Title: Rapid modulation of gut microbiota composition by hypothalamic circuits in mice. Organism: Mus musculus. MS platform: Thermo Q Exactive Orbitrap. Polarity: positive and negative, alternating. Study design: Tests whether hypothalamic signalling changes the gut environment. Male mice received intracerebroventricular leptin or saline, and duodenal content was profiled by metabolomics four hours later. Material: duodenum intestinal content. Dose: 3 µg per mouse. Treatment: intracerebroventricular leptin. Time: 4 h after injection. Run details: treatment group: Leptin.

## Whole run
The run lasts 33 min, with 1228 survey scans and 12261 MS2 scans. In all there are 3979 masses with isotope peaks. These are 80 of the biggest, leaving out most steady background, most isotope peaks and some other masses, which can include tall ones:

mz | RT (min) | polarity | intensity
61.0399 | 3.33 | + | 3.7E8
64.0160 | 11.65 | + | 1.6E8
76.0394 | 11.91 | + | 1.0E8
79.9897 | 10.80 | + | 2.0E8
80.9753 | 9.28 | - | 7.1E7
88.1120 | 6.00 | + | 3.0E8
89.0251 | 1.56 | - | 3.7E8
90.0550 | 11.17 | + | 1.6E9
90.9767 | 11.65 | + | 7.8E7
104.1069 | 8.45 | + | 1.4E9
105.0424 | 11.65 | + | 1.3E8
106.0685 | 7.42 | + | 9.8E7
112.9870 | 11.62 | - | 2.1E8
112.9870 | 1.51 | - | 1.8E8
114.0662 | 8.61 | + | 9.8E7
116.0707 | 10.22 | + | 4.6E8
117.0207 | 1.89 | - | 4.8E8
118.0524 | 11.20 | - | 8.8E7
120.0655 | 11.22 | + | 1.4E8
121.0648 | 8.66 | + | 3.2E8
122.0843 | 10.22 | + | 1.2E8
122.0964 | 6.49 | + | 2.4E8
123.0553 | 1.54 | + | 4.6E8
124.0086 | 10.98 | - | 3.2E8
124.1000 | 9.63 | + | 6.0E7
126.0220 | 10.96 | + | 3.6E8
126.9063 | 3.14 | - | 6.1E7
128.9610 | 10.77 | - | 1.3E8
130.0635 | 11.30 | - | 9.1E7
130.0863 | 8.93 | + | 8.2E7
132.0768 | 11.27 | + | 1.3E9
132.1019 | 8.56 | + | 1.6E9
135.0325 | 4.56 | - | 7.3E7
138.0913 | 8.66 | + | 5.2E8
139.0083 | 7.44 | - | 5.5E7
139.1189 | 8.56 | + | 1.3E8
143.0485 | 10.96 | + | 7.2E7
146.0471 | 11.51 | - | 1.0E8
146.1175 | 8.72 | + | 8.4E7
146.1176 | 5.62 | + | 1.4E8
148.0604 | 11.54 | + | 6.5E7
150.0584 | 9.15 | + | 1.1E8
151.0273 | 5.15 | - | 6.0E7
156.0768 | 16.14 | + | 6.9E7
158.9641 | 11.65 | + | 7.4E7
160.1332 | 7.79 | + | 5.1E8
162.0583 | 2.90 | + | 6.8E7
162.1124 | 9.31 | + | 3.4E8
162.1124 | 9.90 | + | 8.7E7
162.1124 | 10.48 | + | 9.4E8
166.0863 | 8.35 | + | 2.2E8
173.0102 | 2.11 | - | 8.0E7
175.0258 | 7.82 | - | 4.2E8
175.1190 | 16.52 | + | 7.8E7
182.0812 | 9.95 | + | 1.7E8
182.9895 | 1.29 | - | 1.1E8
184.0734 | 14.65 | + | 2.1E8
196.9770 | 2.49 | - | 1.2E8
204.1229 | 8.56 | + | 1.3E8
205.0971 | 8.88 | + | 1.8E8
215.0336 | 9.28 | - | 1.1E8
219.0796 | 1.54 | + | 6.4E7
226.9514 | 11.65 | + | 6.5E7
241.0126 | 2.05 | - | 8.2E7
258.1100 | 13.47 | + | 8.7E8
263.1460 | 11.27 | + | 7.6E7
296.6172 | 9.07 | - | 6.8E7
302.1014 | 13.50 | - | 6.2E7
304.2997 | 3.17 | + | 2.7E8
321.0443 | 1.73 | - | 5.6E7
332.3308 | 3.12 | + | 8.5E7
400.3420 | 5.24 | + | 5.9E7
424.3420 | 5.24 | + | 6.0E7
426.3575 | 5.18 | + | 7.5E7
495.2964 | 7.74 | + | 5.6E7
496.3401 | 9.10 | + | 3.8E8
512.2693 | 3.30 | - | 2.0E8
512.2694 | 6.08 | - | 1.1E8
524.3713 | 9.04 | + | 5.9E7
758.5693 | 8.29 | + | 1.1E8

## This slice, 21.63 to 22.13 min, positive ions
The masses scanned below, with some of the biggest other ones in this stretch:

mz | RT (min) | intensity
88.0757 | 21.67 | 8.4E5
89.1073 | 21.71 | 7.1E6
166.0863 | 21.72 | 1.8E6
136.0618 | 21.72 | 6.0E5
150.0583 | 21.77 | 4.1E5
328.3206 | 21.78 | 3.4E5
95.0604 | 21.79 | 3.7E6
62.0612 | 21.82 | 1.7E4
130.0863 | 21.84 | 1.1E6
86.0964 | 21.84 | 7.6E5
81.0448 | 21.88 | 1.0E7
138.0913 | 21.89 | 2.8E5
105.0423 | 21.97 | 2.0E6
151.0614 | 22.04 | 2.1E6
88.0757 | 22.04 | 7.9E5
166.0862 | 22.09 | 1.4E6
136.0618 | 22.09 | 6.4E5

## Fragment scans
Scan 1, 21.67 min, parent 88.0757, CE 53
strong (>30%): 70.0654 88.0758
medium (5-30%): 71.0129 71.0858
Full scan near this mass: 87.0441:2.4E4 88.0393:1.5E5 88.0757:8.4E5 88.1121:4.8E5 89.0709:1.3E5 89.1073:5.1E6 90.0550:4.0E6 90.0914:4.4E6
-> C4H10NO+; most likely C4H9NO as [M+H]+. No structure assigned.
Possible structures for C4H9NO [M+H]+ (probability):
- 2-(1-Aziridinyl)ethanol, OCCN1CC1 32%
- pyrrolidin-3-ol, OC1CCNC1 6%
- 3-aminobutan-2-one, CC(=O)C(C)N 5%
- none of these 57%
Annotated peaks:
- 70.0654 C4H8N+ (H2O lost)
- 88.0758 precursor

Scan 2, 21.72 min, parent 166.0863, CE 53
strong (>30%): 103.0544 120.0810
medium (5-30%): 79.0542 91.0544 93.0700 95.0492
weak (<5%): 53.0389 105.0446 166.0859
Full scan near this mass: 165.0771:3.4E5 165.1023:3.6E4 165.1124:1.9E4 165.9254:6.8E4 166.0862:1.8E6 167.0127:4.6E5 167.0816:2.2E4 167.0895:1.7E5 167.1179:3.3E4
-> Phenylalanine, C9H11NO2, [M+H]+, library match (level 2). SMILES NC(Cc1ccccc1)C(=O)O.
Annotated peaks:
- 53.0389 C4H5+
- 79.0542 C6H7+ (piece *c1ccccc1)
- 91.0544 C7H7+ benzyl/tropylium
- 93.0700 C7H9+ (piece *Cc1ccccc1)
- 95.0492 C6H7O+ (C3H5NO lost)
- 103.0544 C8H7+ (CH5NO2 lost)
- 120.0810 C8H10N+ phenylalanine immonium
- 166.0859 precursor

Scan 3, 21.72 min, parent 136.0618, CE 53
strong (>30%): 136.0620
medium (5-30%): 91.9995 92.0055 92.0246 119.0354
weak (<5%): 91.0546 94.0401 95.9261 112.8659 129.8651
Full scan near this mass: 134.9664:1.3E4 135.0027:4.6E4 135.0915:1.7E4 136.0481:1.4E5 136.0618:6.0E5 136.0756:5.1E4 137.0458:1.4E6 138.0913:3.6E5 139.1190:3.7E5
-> Composition C5H6N5+; not identified further.
Annotated peaks:
- 92.0246 C4H2N3+ (CH4N2 lost)
- 94.0401 C4H4N3+ (CH2N2 lost)
- 119.0354 C5H3N4+ (NH3 lost)
- 136.0620 precursor

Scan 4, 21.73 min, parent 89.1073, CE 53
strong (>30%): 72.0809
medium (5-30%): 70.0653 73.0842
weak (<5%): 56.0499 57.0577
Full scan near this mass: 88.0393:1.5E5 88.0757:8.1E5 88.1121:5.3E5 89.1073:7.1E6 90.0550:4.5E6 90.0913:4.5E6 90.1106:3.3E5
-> Composition C4H13N2+; not identified further. Class: Organonitrogen compounds.
Possible structures for C4H12N2 [M+H]+ (probability):
- 1,1-Dimethylethylenediamine, CN(C)CCN 49%
- Putrescine, NCCCCN 7%
- none of these 44%
Annotated peaks:
- 72.0809 C4H10N+ (NH3 lost)

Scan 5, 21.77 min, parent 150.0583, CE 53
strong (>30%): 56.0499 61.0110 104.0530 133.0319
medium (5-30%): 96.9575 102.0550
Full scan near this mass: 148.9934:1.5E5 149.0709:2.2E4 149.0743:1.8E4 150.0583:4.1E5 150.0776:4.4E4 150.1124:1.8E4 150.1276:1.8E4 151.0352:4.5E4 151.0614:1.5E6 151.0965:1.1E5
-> Methionine, C5H11NO2S, [M+H]+, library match (level 2). SMILES C(N)(CCSC)C(=O)O. (Organic acids and derivatives > Carboxylic acids and derivatives).
Annotated peaks:
- 56.0499 C3H6N+ (C2H6O2S lost)
- 61.0110 C2H5S+ (C3H7NO2 lost)
- 102.0550 C4H8NO2+ (CH4S lost)
- 104.0530 C4H10NS+ (CH2O2 lost)
- 133.0319 C5H9O2S+ (NH3 lost)

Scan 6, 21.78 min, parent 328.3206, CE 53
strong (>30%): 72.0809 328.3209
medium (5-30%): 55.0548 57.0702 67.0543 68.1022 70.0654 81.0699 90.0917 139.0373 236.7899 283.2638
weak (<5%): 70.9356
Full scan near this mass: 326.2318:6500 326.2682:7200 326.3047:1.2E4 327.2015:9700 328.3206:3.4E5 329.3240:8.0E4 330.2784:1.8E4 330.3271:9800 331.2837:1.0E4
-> C20H42NO2+; most likely C20H41NO2 as [M+H]+. No structure assigned.
Possible structures for C20H41NO2 [M+H]+ (probability):
- 2-(dimethylamino)ethyl hexadecanoate, CCCCCCCCCCCCCCCC(=O)OCCN(C)C 16%
- 1-(dimethylamino)ethyl hexadecanoate, CCCCCCCCCCCCCCCC(=O)OC(C)N(C)C 9%
- none of these 75%
Annotated peaks:
- 55.0548 C4H7+
- 57.0702 C4H9+
- 67.0543 C5H7+
- 70.0654 C4H8N+
- 72.0809 C4H10N+
- 81.0699 C6H9+
- 90.0917 C4H12NO+
- 283.2638 C18H35O2+ (C2H7N lost)
- 328.3209 precursor

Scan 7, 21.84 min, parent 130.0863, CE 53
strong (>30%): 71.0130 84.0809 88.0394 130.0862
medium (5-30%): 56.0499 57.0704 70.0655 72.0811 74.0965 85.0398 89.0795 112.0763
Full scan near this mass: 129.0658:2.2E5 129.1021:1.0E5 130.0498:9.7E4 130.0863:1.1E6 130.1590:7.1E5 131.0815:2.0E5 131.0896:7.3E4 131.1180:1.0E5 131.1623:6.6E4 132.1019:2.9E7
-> Composition C6H12NO2+; not identified further. Class: Carboxylic acids and derivatives.
Annotated peaks:
- 56.0499 C3H6N+ (C3H6O2 lost)
- 57.0704 C4H9+ (C2H3NO2 lost)
- 70.0655 C4H8N+ (C2H4O2 lost)
- 71.0130 C3H3O2+ (C3H9N lost)
- 72.0811 C4H10N+ (C2H2O2 lost)
- 74.0965 C4H12N+ (C2O2 lost)
- 84.0809 C5H10N+ (CH2O2 lost)
- 88.0394 C3H6NO2+ (C3H6 lost)
- 112.0763 C6H10NO+ (H2O lost)
- 130.0862 precursor

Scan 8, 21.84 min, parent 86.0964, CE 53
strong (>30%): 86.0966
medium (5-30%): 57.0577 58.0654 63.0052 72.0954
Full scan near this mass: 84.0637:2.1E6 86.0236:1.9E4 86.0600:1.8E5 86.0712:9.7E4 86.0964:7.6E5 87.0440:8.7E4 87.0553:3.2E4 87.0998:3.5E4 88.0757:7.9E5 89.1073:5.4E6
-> Composition C5H12N+; not identified further.
Annotated peaks:
- 58.0654 C3H8N+ (C2H4 lost)
- 86.0966 precursor

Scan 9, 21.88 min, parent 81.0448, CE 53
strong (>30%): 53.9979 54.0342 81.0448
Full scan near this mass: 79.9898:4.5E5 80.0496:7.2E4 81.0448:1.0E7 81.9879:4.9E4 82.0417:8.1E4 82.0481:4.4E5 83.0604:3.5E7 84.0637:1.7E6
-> Composition C4H5N2+; not identified further.
Possible structures for C4H4N2 [M+H]+ (probability):
- Pyrimidine, c1cncnc1 7%
- Pyrazine, c1cnccn1 7%
- none of these 86%
Annotated peaks:
- 54.0342 C3H4N+ (HCN lost)
- 81.0448 precursor

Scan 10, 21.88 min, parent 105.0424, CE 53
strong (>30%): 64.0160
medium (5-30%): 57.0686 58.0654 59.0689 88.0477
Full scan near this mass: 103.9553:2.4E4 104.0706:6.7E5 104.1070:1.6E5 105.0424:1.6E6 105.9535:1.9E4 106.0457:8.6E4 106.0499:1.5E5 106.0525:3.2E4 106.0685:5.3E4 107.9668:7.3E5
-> Composition C4H6N2Na+; not identified further. This ion alone may not settle the call.
Annotated peaks:
- 64.0160 C2H3NNa+ (C2H3N lost)

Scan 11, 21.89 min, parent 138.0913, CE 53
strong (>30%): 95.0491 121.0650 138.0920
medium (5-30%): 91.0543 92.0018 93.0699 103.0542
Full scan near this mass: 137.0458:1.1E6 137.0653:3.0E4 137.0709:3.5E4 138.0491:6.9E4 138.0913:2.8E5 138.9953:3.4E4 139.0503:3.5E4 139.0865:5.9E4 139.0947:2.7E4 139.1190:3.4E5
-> Composition C8H12NO+; not identified further. Class: Benzene and substituted derivatives.
Annotated peaks:
- 91.0543 C7H7+ (CH5NO lost)
- 93.0699 C7H9+ (CH3NO lost)
- 95.0491 C6H7O+ (C2H5N lost)
- 103.0542 C8H7+ (H2O + NH3 lost)
- 121.0650 C8H9O+ (NH3 lost)
- 138.0920 precursor

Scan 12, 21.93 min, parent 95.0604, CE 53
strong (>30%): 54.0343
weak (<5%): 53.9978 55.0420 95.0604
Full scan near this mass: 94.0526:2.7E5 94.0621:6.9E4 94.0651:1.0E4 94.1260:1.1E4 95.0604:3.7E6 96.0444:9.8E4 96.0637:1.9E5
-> Composition C5H7N2+; not identified further.
Annotated peaks:
- 54.0343 C3H4N+ (C2H3N lost)
- 95.0604 precursor

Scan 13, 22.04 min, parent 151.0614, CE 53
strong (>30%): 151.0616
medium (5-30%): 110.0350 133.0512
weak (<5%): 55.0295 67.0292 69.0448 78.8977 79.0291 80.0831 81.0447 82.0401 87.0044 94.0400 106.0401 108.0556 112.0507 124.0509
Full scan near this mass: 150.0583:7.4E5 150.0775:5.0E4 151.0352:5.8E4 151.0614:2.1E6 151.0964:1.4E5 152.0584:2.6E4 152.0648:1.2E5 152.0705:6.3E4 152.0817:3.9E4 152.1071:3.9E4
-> Level 3: related to the [M+H]+ ion of Hypoxanthine, O=c1[nH]cnc2[nH]cnc12, with +CH2 (+14.0157 Da). (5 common, 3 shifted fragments) So [M+H]+ of C6H6N4O. The scaffold is a hypothesis.
Annotated peaks:
- 55.0295 C2H3N2+ (C4H4N2O lost)
- 67.0292 C3H3N2+ (C3H4N2O lost)
- 69.0448 C3H5N2+ (C3H2N2O lost)
- 79.0291 C4H3N2+ (C2H4N2O lost)
- 81.0447 C4H5N2+ (C2H2N2O lost)
- 82.0401 C3H4N3+ (C3H3NO lost)
- 94.0400 C4H4N3+ (C2H3NO lost)
- 106.0401 C5H4N3+ (CH3NO lost)
- 108.0556 C5H6N3+ (HNCO lost)
- 110.0350 C4H4N3O+ (C2H3N lost)
- 124.0509 C5H6N3O+ (HCN lost)
- 133.0512 C6H5N4+ (H2O lost)
- 151.0616 precursor

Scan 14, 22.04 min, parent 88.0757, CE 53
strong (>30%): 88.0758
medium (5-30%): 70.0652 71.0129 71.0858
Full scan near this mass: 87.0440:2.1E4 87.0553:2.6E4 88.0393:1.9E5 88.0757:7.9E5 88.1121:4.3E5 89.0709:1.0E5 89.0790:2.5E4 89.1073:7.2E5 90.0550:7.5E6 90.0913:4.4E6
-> C4H10NO+; most likely C4H9NO as [M+H]+. No structure assigned.
Possible structures for C4H9NO [M+H]+ (probability):
- 2-(1-Aziridinyl)ethanol, OCCN1CC1 32%
- pyrrolidin-3-ol, OC1CCNC1 6%
- 3-aminobutan-2-one, CC(=O)C(C)N 5%
- none of these 57%
Annotated peaks:
- 70.0652 C4H8N+ (H2O lost)
- 88.0758 precursor

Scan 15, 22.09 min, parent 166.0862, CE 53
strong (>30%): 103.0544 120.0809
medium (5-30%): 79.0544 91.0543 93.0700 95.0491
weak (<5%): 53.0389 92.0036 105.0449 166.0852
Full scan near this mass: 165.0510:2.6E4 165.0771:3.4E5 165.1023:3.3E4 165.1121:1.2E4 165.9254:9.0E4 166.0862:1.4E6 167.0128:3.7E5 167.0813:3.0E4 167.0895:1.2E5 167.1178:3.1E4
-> Putatively Phenylalanine (C9H11NO2, [M+H]+): NC(Cc1ccccc1)C(=O)O.
Annotated peaks:
- 53.0389 C4H5+
- 79.0544 C6H7+ (piece *c1ccccc1)
- 91.0543 C7H7+ benzyl/tropylium
- 93.0700 C7H9+ (piece *Cc1ccccc1)
- 95.0491 C6H7O+ (C3H5NO lost)
- 103.0544 C8H7+ (CH5NO2 lost)
- 120.0809 C8H10N+ phenylalanine immonium
- 166.0852 precursor

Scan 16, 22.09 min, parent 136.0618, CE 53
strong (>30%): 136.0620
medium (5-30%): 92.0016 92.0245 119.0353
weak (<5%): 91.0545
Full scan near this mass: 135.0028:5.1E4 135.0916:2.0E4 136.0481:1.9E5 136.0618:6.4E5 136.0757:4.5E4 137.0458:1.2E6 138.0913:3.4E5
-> Composition C5H6N5+; not identified further. Class: Imidazopyrimidines.
Annotated peaks:
- 92.0245 C4H2N3+ (CH4N2 lost)
- 119.0353 C5H3N4+ (NH3 lost)
- 136.0620 precursor

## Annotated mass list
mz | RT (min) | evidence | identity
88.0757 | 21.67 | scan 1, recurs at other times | probably C4H9NO [M+H]+ (perhaps background, or a peak's tail)
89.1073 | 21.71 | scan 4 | C4H13N2+
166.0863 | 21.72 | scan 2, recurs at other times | putatively Phenylalanine, C9H11NO2 [M+H]+ (perhaps background, or a peak's tail)
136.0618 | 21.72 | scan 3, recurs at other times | C5H6N5+ (perhaps background, or a peak's tail)
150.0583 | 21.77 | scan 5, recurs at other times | putatively Methionine, C5H11NO2S [M+H]+ (perhaps background, or a peak's tail)
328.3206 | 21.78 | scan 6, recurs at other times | probably C20H41NO2 [M+H]+ (perhaps background, or a peak's tail)
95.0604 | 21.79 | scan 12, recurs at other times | C5H7N2+ (perhaps background, or a peak's tail)
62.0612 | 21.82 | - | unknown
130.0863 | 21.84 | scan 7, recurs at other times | C6H12NO2+ (perhaps background, or a peak's tail)
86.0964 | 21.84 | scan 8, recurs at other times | C5H12N+ (perhaps background, or a peak's tail)
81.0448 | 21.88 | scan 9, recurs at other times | C4H5N2+ (perhaps background, or a peak's tail)
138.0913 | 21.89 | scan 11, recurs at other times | C8H12NO+ (perhaps background, or a peak's tail)
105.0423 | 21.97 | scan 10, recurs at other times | probably C4H6N2Na+ (perhaps background, or a peak's tail)
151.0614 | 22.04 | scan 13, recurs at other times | probably C6H6N4O [M+H]+ (perhaps background, or a peak's tail)
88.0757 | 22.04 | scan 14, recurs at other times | probably C4H9NO [M+H]+ (perhaps background, or a peak's tail)
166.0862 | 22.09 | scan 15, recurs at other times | putatively Phenylalanine, C9H11NO2 [M+H]+ (perhaps background, or a peak's tail)
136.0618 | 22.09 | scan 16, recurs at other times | C5H6N5+ (perhaps background, or a peak's tail)